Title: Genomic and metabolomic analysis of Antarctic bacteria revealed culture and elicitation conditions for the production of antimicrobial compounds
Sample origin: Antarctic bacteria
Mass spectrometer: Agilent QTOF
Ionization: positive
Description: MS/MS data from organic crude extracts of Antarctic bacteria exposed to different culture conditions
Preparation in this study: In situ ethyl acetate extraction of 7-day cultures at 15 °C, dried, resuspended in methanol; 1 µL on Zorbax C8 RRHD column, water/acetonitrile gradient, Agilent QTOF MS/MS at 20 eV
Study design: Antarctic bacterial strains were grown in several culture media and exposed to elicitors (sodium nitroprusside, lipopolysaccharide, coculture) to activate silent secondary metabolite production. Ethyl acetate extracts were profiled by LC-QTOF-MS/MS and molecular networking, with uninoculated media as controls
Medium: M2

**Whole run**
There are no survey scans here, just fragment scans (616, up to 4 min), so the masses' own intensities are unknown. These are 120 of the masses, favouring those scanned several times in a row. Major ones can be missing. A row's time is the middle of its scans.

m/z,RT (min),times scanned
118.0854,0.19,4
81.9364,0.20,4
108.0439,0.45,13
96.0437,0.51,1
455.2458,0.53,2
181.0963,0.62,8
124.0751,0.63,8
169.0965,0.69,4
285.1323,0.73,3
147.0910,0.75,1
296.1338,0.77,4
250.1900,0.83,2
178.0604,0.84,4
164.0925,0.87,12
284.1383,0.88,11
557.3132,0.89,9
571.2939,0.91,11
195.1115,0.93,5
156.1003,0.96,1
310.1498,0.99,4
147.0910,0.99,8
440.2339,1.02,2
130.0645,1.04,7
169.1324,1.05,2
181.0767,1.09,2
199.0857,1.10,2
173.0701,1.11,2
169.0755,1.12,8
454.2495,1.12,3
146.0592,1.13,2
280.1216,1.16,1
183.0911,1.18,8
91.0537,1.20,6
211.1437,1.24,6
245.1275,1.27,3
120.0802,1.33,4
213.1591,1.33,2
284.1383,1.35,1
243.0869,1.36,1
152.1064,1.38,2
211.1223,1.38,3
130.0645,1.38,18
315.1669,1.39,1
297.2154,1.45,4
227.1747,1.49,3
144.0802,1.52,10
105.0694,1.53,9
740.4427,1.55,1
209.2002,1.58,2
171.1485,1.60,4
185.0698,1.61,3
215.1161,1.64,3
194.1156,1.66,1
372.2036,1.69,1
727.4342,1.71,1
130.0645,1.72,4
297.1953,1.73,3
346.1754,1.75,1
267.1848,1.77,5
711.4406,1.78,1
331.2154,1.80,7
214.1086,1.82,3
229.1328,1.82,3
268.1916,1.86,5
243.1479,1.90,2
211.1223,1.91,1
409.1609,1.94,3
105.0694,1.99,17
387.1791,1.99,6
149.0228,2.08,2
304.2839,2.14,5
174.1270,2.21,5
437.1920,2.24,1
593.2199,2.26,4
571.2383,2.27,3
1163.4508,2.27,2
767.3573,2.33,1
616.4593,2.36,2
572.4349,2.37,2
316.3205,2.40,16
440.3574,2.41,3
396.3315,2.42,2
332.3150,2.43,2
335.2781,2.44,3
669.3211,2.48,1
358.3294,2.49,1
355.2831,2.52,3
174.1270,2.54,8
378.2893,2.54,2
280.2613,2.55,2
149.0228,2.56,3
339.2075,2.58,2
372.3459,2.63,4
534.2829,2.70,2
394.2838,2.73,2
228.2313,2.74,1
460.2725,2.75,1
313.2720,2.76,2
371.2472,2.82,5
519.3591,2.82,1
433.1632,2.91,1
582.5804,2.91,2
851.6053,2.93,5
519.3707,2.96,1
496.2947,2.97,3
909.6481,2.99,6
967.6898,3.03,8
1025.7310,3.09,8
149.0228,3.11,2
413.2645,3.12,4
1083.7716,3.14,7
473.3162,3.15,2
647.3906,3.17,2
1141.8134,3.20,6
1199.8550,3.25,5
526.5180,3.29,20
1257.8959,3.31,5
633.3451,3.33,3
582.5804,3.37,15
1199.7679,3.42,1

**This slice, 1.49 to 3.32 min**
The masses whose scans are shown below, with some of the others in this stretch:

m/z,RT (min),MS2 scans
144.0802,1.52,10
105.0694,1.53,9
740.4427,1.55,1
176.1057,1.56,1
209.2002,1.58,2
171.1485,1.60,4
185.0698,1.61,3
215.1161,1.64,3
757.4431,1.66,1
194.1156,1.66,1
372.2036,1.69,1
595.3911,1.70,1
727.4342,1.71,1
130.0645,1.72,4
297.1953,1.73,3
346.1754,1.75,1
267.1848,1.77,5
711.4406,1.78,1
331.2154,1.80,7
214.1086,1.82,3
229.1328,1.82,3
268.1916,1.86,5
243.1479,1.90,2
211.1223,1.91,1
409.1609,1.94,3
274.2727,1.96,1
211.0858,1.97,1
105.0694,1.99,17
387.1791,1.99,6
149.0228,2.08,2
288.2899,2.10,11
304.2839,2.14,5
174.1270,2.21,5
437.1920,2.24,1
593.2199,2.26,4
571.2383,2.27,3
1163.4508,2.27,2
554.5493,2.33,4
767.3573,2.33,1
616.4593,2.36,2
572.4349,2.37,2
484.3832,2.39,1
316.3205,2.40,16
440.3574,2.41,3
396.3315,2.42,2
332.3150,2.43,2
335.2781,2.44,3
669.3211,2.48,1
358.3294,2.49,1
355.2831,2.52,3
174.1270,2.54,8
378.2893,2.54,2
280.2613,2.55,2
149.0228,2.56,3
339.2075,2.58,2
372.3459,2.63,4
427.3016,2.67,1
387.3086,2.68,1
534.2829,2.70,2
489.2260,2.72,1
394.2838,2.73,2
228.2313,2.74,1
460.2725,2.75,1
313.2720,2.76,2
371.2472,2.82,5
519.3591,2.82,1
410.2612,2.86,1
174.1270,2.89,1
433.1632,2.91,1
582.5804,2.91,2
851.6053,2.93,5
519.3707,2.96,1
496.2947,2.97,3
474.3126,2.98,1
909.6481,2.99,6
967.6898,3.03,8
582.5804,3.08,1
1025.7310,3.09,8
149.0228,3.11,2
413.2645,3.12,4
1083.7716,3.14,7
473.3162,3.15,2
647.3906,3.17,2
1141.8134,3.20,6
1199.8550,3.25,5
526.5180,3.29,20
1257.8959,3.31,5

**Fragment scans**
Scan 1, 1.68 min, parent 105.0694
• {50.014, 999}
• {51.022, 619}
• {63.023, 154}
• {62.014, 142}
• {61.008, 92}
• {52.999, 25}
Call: The ion is C8H9+.
Peaks: 63.023 C5H3+ (loss of C3H6) | 51.022 C4H3+ (loss of C4H6)

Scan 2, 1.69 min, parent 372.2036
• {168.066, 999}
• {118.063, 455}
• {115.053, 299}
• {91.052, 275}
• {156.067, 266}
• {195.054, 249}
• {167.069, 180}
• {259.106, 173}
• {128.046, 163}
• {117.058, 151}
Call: Ranked ion formulas (unconfirmed): C17H31N3O4P+ 0.09.

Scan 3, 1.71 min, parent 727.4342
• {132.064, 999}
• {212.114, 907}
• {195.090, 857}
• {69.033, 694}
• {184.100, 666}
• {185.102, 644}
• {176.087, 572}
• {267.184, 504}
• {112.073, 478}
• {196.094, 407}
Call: Small ions: 132.064 C5H10NO3+.

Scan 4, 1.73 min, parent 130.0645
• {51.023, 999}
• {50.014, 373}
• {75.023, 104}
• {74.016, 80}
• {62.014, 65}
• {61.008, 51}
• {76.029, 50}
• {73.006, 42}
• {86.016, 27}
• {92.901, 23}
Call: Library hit: Quinoline; C9H7N; [M+H]+; c1ccc2cccnc2c1. Belongs to Organoheterocyclic compounds / Quinolines and derivatives.
Peaks: 51.023 C4H3+ (loss of C5H5N)

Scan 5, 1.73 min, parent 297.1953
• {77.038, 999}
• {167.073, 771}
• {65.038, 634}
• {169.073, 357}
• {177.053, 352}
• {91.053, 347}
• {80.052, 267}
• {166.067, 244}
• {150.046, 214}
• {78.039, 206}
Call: Ion C19H25N2O+, likely [M+H]+ of C19H24N2O; structure open.
Peaks: 91.053 C7H7+ | 77.038 C6H5+ | 65.038 C5H5+

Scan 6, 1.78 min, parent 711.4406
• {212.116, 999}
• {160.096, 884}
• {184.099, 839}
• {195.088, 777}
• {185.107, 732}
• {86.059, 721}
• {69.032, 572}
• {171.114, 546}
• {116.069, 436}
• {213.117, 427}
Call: Small ions: 116.069 C5H10NO2+, 86.059 C4H8NO+.

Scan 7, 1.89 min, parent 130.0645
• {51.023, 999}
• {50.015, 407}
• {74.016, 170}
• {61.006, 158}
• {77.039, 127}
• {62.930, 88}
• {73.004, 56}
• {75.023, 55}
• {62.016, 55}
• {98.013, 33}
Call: Quinoline, C9H7N, [M+H]+, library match (level 2). SMILES c1ccc2ncccc2c1. Compound class: Quinolines and derivatives.
Peaks: 77.039 C6H5+ phenyl | 51.023 C4H3+ (loss of C5H5N)

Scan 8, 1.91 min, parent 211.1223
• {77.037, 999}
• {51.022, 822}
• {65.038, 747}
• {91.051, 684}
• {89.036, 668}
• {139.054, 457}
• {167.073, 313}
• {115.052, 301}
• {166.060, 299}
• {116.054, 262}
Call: Ion C14H15N2+, likely [M+H]+ of C14H14N2; structure open. A better scan would help confirm this.
Peaks: 139.054 C11H7+ (loss of C3H8N2) | 77.037 C6H5+ | 65.038 C5H5+ | 51.022 C4H3+

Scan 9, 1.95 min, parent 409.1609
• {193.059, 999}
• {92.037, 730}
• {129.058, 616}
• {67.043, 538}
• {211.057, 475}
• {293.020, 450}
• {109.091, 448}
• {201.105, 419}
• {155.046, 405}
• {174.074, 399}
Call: Unassigned.

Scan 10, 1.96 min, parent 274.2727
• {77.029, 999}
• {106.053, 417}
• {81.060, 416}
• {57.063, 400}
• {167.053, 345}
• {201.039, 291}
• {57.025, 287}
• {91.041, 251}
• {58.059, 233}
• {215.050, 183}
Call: Best ion formula, uncertain: C16H36NO2+. A better scan would help confirm this. Some main peaks are unassigned, so the spectrum may be mixed.

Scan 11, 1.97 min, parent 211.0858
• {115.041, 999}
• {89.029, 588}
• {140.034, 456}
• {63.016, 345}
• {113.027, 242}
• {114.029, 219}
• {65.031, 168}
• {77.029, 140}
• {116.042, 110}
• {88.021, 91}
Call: Best ion formula, uncertain: C13H11N2O+. A better scan would help confirm this. Some main peaks are unassigned, so the spectrum may be mixed.

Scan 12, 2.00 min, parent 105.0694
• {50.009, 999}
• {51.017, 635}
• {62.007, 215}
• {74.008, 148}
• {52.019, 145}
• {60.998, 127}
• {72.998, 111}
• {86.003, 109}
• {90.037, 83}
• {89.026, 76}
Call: The ion is C8H9+. Some main peaks are unassigned, so the spectrum may be mixed.

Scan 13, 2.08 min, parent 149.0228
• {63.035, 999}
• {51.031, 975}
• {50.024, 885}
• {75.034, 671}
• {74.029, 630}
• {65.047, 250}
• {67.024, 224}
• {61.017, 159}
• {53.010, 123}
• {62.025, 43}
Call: Best ion formula, uncertain: C8H5O3+. Some main peaks are unassigned, so the spectrum may be mixed.

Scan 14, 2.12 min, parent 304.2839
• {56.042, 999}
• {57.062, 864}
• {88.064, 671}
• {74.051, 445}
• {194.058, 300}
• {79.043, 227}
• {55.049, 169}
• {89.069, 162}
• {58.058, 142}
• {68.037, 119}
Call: Best ion formula, uncertain: C17H38NO3+. Another ion of the same compound would help confirm this. Some main peaks are unassigned, so the spectrum may be mixed.

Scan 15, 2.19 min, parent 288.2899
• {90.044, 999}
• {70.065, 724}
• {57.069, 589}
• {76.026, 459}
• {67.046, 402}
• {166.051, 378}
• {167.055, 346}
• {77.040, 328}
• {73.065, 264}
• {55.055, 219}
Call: The ion is C17H38NO2+. A better scan would help confirm this. Some main peaks are unassigned, so the spectrum may be mixed.

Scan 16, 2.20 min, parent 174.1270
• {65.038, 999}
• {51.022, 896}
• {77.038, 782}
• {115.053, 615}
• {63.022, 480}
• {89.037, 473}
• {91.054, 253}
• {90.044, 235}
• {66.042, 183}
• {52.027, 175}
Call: The ion is C12H16N+.
Peaks: 115.053 C9H7+ (loss of C3H9N) | 91.054 C7H7+ (loss of C5H9N) | 89.037 C7H5+ (loss of C5H11N) | 77.038 C6H5+ (loss of C6H11N) | 65.038 C5H5+ | 63.022 C5H3+ | 51.022 C4H3+

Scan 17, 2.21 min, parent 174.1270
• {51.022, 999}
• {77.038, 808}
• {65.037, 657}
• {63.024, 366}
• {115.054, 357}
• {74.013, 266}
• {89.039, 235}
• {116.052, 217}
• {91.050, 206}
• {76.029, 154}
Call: The ion is C12H16N+.
Peaks: 115.054 C9H7+ (loss of C3H9N) | 89.039 C7H5+ (loss of C5H11N) | 77.038 C6H5+ (loss of C6H11N) | 65.037 C5H5+ | 63.024 C5H3+ | 51.022 C4H3+

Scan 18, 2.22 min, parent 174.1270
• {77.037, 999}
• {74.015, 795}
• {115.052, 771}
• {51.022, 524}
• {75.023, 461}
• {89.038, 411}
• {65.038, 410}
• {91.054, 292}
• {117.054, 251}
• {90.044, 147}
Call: The ion is C12H16N+.
Peaks: 115.052 C9H7+ (loss of C3H9N) | 91.054 C7H7+ (loss of C5H9N) | 89.038 C7H5+ (loss of C5H11N) | 77.037 C6H5+ (loss of C6H11N) | 65.038 C5H5+ | 51.022 C4H3+

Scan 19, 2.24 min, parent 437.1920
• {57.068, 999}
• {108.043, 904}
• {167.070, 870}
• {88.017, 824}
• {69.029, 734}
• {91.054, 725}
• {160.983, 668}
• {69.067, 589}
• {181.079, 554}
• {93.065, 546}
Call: Best ion formula, uncertain: C24H30NaO6+. A better scan would help confirm this.
Chance of each structure for C24H30O6 [M+Na]+: Eplerenone, COC(=O)C1CC2=CC(=O)CCC2(C)C23OC2CC2(C)C(CCC24CCC(=O)O4)C13 24% | other 76%
Peaks: 167.070 C9H11O3+ | 91.054 C7H7+ | 57.068 C4H9+

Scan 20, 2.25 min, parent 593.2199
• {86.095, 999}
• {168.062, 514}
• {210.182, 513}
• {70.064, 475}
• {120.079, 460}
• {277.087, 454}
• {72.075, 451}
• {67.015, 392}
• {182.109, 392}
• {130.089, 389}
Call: Small ions: 86.095 C5H12N+, 70.064 C4H8N+. Commonly read as 86.095 (leucine or isoleucine immonium), 70.064 (proline immonium), though other structures fit.

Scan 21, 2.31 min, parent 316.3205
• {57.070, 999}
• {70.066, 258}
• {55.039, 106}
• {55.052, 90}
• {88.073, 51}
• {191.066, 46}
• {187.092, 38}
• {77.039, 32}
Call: The ion is C19H42NO2+.
Chance of each structure for C19H41NO2 [M+H]+: 2-[2-hydroxyethyl(pentadecyl)amino]ethanol, CCCCCCCCCCCCCCCN(CCO)CCO 26% | other 74%
Peaks: 70.066 C4H8N+ | 57.070 C4H9+

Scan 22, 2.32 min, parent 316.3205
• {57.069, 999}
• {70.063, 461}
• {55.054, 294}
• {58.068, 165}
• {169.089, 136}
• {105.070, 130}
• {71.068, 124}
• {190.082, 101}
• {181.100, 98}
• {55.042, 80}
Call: The ion is C19H42NO2+.
Chance of each structure for C19H41NO2 [M+H]+: 2-[2-hydroxyethyl(pentadecyl)amino]ethanol, CCCCCCCCCCCCCCCN(CCO)CCO 26% | other 74%
Peaks: 70.063 C4H8N+ | 57.069 C4H9+ | 55.054 C4H7+

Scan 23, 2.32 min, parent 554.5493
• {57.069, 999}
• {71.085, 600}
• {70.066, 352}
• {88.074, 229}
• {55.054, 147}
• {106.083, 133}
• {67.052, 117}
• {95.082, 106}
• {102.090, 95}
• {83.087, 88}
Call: Best ion formula, uncertain: C35H72NO3+.
Peaks: 83.087 C6H11+ | 71.085 C5H11+ | 67.052 C5H7+ | 57.069 C4H9+ | 55.054 C4H7+

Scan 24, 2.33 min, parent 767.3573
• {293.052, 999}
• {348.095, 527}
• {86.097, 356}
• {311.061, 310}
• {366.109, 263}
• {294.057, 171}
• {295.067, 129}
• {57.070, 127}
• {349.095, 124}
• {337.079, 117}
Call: Small ions: 86.097 C5H12N+, 57.070 C4H9+. Commonly read as 86.097 (leucine or isoleucine immonium), though other structures fit.

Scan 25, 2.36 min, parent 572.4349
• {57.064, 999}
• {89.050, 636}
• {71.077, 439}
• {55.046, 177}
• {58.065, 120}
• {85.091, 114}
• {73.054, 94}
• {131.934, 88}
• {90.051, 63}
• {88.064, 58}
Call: The ion is C28H62NO10+. A better scan would help confirm this. Some main peaks are unassigned, so the spectrum may be mixed.

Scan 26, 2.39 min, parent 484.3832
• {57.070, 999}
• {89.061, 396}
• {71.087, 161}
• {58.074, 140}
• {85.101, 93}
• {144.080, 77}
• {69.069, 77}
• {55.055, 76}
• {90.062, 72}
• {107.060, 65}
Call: Ion C24H54NO8+, likely [M+NH4]+ of C24H50O8; structure open. Likely class: Organooxygen compounds.
Chance of each structure for C24H50O8 [M+NH4]+: CCCCCCCCCCOCCOCCOCCOCCOCCOCCOCCO 50% | CC(C)CCCCCCCOCCOCCOCCOCCOCCOCCOCCO 5% | CCCCCCCCOCCOCCOCCOCCOCCOCCOCCOCC 4% | other 41%
Peaks: 89.061 C4H9O2+ | 85.101 C6H13+ | 69.069 C5H9+ | 57.070 C4H9+ | 55.055 C4H7+

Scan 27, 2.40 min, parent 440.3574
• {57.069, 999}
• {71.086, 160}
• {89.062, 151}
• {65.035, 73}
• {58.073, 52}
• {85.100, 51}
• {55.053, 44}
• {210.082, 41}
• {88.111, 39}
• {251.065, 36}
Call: Ion C22H50NO7+, likely [M+NH4]+ of C22H46O7; structure open. Likely class: Organooxygen compounds.
Chance of each structure for C22H46O7 [M+NH4]+: CCCCCCCCCCOCCOCCOCCOCCOCCOCCO 50% | other 50%
Peaks: 85.100 C6H13+ | 71.086 C5H11+ | 57.069 C4H9+ | 55.053 C4H7+

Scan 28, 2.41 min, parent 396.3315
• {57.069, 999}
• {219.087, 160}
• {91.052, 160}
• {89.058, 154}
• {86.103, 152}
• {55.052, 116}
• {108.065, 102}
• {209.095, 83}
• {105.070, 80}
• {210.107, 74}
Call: Ion C20H46NO6+, likely [M+NH4]+ of C20H42O6; structure open. Likely class: Organooxygen compounds. A better scan would help confirm this.
Peaks: 105.070 C8H9+ | 89.058 C4H9O2+ | 57.069 C4H9+ | 55.052 C4H7+

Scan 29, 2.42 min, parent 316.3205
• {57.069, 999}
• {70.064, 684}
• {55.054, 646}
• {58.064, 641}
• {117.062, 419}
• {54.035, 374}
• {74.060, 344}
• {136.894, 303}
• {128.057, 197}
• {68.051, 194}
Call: The ion is C19H42NO2+.
Chance of each structure for C19H41NO2 [M+H]+: 2-[2-hydroxyethyl(pentadecyl)amino]ethanol, CCCCCCCCCCCCCCCN(CCO)CCO 25% | other 75%
Peaks: 74.060 C3H8NO+ | 70.064 C4H8N+ | 58.064 C3H8N+ | 57.069 C4H9+ | 55.054 C4H7+ | 54.035 C3H4N+

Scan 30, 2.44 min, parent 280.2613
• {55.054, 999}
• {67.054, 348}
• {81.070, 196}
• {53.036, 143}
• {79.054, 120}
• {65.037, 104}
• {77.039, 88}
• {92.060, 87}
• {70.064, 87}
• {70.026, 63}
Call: The ion is C18H34NO+.
Peaks: 81.070 C6H9+ | 79.054 C6H7+ | 77.039 C6H5+ | 70.064 C4H8N+ | 67.054 C5H7+ | 65.037 C5H5+ | 55.054 C4H7+

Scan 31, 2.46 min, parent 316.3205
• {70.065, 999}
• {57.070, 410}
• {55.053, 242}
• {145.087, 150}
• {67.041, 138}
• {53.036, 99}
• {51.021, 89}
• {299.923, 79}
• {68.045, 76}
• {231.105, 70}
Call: The ion is C19H42NO2+.
Peaks: 70.065 C4H8N+ | 57.070 C4H9+ | 55.053 C4H7+ | 51.021 C4H3+

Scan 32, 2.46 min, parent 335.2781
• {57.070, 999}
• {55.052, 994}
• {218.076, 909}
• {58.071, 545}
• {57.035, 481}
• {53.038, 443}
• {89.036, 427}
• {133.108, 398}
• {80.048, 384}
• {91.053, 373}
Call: Best ion formula, uncertain: C18H39O5+. A better scan would help confirm this. Some main peaks are unassigned, so the spectrum may be mixed.

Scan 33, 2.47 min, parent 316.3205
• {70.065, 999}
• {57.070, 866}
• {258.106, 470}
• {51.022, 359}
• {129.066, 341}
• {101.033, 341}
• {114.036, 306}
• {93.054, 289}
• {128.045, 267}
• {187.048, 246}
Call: Best ion formula, uncertain: C19H42NO2+. Some main peaks are unassigned, so the spectrum may be mixed.

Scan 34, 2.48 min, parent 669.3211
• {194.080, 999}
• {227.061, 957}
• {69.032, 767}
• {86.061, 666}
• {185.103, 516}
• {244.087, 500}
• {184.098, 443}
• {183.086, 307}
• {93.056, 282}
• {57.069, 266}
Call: Small ions: 86.061 C4H8NO+, 57.069 C4H9+.

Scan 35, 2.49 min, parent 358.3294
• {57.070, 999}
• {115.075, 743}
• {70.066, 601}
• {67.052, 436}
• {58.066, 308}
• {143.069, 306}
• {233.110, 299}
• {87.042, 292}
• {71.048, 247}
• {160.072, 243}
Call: Best ion formula, uncertain: C21H44NO3+.
Peaks: 143.069 C7H11O3+ | 115.075 C6H11O2+ | 71.048 C4H7O+ | 57.070 C4H9+

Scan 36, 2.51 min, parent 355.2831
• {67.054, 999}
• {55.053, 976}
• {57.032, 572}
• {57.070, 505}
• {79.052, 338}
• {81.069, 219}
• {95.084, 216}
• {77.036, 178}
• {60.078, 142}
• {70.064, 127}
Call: Small ions: 70.064 C4H8N+, 57.070 C4H9+, 57.032 C3H5O+, 55.053 C4H7+.

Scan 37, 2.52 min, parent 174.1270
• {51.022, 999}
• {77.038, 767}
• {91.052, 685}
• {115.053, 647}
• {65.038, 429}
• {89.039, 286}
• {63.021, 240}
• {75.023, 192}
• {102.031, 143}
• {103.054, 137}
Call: The ion is C12H16N+.
Peaks: 115.053 C9H7+ (loss of C3H9N) | 103.054 C8H7+ (loss of C4H9N) | 89.039 C7H5+ (loss of C5H11N) | 77.038 C6H5+ (loss of C6H11N) | 65.038 C5H5+ | 63.021 C5H3+ | 51.022 C4H3+

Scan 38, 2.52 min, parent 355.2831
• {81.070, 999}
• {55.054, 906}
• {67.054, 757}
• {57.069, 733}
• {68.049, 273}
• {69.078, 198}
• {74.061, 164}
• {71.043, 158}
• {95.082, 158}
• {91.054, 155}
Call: The ion is C21H39O4+.
Peaks: 91.054 C7H7+ | 81.070 C6H9+ | 67.054 C5H7+ | 57.069 C4H9+ | 55.054 C4H7+

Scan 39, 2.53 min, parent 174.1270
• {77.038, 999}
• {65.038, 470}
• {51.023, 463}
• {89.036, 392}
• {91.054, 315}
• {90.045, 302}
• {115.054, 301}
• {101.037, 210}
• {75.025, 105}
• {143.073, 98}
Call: The ion is C12H16N+.
Peaks: 115.054 C9H7+ (loss of C3H9N) | 101.037 C8H5+ (loss of C4H11N) | 91.054 C7H7+ (loss of C5H9N) | 77.038 C6H5+ (loss of C6H11N) | 65.038 C5H5+ | 51.023 C4H3+

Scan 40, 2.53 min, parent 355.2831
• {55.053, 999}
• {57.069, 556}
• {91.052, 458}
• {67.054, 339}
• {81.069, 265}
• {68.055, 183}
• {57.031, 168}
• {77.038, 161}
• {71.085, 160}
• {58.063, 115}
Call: The ion is C21H39O4+.
Peaks: 81.069 C6H9+ | 77.038 C6H5+ | 71.085 C5H11+ | 67.054 C5H7+ | 57.069 C4H9+ | 55.053 C4H7+

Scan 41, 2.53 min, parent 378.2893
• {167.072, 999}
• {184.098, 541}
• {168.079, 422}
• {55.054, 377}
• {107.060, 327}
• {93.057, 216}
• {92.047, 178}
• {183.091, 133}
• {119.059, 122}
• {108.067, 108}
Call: Small ions: 55.054 C4H7+.

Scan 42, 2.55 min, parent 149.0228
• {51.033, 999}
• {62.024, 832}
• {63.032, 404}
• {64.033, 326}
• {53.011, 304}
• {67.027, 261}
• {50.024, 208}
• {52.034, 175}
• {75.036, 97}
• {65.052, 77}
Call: Best ion formula, uncertain: C8H5O3+. Some main peaks are unassigned, so the spectrum may be mixed.

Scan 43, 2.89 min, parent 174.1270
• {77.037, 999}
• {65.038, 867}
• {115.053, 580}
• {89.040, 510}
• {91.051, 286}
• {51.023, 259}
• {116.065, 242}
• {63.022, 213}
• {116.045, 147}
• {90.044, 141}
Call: The ion is C12H16N+.
Peaks: 115.053 C9H7+ (loss of C3H9N) | 89.040 C7H5+ (loss of C5H11N) | 77.037 C6H5+ (loss of C6H11N) | 65.038 C5H5+ | 63.022 C5H3+ | 51.023 C4H3+

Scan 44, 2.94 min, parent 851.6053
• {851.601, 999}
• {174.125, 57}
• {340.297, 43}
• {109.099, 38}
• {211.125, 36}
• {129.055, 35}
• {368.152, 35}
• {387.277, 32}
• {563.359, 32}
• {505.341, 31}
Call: No annotation.

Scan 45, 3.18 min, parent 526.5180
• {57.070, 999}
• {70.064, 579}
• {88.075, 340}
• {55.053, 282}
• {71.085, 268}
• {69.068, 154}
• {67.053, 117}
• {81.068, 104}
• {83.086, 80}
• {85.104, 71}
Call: The ion is C33H68NO3+.
Peaks: 83.086 C6H11+ | 81.068 C6H9+ | 71.085 C5H11+ | 67.053 C5H7+ | 57.070 C4H9+ | 55.053 C4H7+

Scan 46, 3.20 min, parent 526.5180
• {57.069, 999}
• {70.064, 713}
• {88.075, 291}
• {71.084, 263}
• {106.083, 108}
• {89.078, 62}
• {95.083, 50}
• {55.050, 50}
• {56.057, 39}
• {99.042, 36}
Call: The ion is C33H68NO3+.
Peaks: 71.084 C5H11+ | 57.069 C4H9+

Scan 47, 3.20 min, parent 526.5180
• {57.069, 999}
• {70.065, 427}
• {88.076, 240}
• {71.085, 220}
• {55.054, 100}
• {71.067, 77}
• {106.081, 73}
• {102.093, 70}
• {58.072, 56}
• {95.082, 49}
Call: The ion is C33H68NO3+.
Peaks: 71.085 C5H11+ | 57.069 C4H9+ | 55.054 C4H7+

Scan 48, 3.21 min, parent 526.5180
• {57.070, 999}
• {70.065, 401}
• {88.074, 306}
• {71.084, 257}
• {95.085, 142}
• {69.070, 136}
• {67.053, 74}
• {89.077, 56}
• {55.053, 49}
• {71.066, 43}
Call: The ion is C33H68NO3+.
Peaks: 95.085 C7H11+ | 71.084 C5H11+ | 69.070 C5H9+ | 67.053 C5H7+ | 57.070 C4H9+ | 55.053 C4H7+

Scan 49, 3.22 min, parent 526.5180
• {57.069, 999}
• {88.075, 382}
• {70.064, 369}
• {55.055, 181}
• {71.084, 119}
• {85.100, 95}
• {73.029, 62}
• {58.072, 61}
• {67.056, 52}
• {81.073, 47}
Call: The ion is C33H68NO3+.
Peaks: 85.100 C6H13+ | 73.029 C3H5O2+ | 71.084 C5H11+ | 57.069 C4H9+ | 55.055 C4H7+

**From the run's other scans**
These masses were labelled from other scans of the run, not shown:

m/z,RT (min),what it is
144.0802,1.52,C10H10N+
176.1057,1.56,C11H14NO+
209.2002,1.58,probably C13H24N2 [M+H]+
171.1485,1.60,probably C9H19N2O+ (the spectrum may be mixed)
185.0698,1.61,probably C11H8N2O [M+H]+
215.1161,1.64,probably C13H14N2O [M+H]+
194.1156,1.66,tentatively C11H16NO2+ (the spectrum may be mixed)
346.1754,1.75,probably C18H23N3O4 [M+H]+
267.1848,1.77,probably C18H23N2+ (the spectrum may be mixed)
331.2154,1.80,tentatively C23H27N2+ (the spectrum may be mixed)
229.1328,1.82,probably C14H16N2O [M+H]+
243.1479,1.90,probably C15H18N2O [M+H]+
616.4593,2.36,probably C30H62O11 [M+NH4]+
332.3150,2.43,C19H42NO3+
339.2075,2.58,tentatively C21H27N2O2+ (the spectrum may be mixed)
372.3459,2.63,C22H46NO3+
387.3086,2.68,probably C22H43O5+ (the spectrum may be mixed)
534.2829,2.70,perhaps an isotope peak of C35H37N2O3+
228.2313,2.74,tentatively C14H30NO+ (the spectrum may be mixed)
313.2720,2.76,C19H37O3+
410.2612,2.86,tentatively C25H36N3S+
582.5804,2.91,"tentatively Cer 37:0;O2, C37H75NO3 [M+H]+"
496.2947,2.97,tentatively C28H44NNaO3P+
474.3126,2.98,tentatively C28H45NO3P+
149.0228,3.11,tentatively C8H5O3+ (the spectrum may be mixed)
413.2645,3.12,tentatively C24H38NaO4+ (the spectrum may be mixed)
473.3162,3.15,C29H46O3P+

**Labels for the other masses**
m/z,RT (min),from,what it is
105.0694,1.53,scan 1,C8H9+
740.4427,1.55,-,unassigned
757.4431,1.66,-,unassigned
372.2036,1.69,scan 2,unassigned
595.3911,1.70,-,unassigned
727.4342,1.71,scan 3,unassigned
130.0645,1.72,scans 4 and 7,"putatively Quinoline, C9H7N [M+H]+"
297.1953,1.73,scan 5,probably C19H24N2O [M+H]+
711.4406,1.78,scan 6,unassigned
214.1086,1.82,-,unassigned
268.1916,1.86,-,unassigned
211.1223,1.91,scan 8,probably C14H14N2 [M+H]+
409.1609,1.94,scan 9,unassigned
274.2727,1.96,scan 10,tentatively C16H36NO2+ (the spectrum may be mixed)
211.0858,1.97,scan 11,tentatively C13H11N2O+ (the spectrum may be mixed)
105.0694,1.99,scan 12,probably C8H9+ (the spectrum may be mixed)
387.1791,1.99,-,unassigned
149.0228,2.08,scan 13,tentatively C8H5O3+ (the spectrum may be mixed)
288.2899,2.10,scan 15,probably C17H38NO2+ (the spectrum may be mixed)
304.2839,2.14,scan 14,tentatively C17H38NO3+ (the spectrum may be mixed)
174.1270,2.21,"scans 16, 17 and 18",C12H16N+
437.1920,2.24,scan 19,tentatively C24H30NaO6+
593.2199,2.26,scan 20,unassigned
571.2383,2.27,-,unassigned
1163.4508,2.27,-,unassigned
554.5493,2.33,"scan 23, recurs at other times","tentatively C35H72NO3+ (perhaps background, or a peak's tail)"
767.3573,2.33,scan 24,unassigned
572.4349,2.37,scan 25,probably C28H62NO10+ (the spectrum may be mixed)
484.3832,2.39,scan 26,probably C24H50O8 [M+NH4]+
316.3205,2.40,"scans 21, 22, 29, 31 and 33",C19H42NO2+
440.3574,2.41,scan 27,probably C22H46O7 [M+NH4]+
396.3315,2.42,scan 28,probably C20H42O6 [M+NH4]+
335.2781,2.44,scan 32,tentatively C18H39O5+ (the spectrum may be mixed)
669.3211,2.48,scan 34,unassigned
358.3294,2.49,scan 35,tentatively C21H44NO3+
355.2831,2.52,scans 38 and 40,C21H39O4+
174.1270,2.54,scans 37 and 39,C12H16N+
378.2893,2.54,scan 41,unassigned
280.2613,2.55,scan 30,C18H34NO+
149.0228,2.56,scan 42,tentatively C8H5O3+ (the spectrum may be mixed)
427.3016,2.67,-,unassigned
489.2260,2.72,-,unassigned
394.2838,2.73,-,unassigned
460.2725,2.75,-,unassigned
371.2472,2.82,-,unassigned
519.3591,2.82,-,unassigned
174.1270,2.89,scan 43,C12H16N+
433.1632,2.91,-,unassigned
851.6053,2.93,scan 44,unassigned
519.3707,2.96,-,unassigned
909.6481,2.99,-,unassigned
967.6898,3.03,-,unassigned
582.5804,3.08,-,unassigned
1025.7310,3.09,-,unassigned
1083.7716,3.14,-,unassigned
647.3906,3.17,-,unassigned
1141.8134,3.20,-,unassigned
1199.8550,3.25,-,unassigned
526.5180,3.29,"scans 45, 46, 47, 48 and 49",C33H68NO3+
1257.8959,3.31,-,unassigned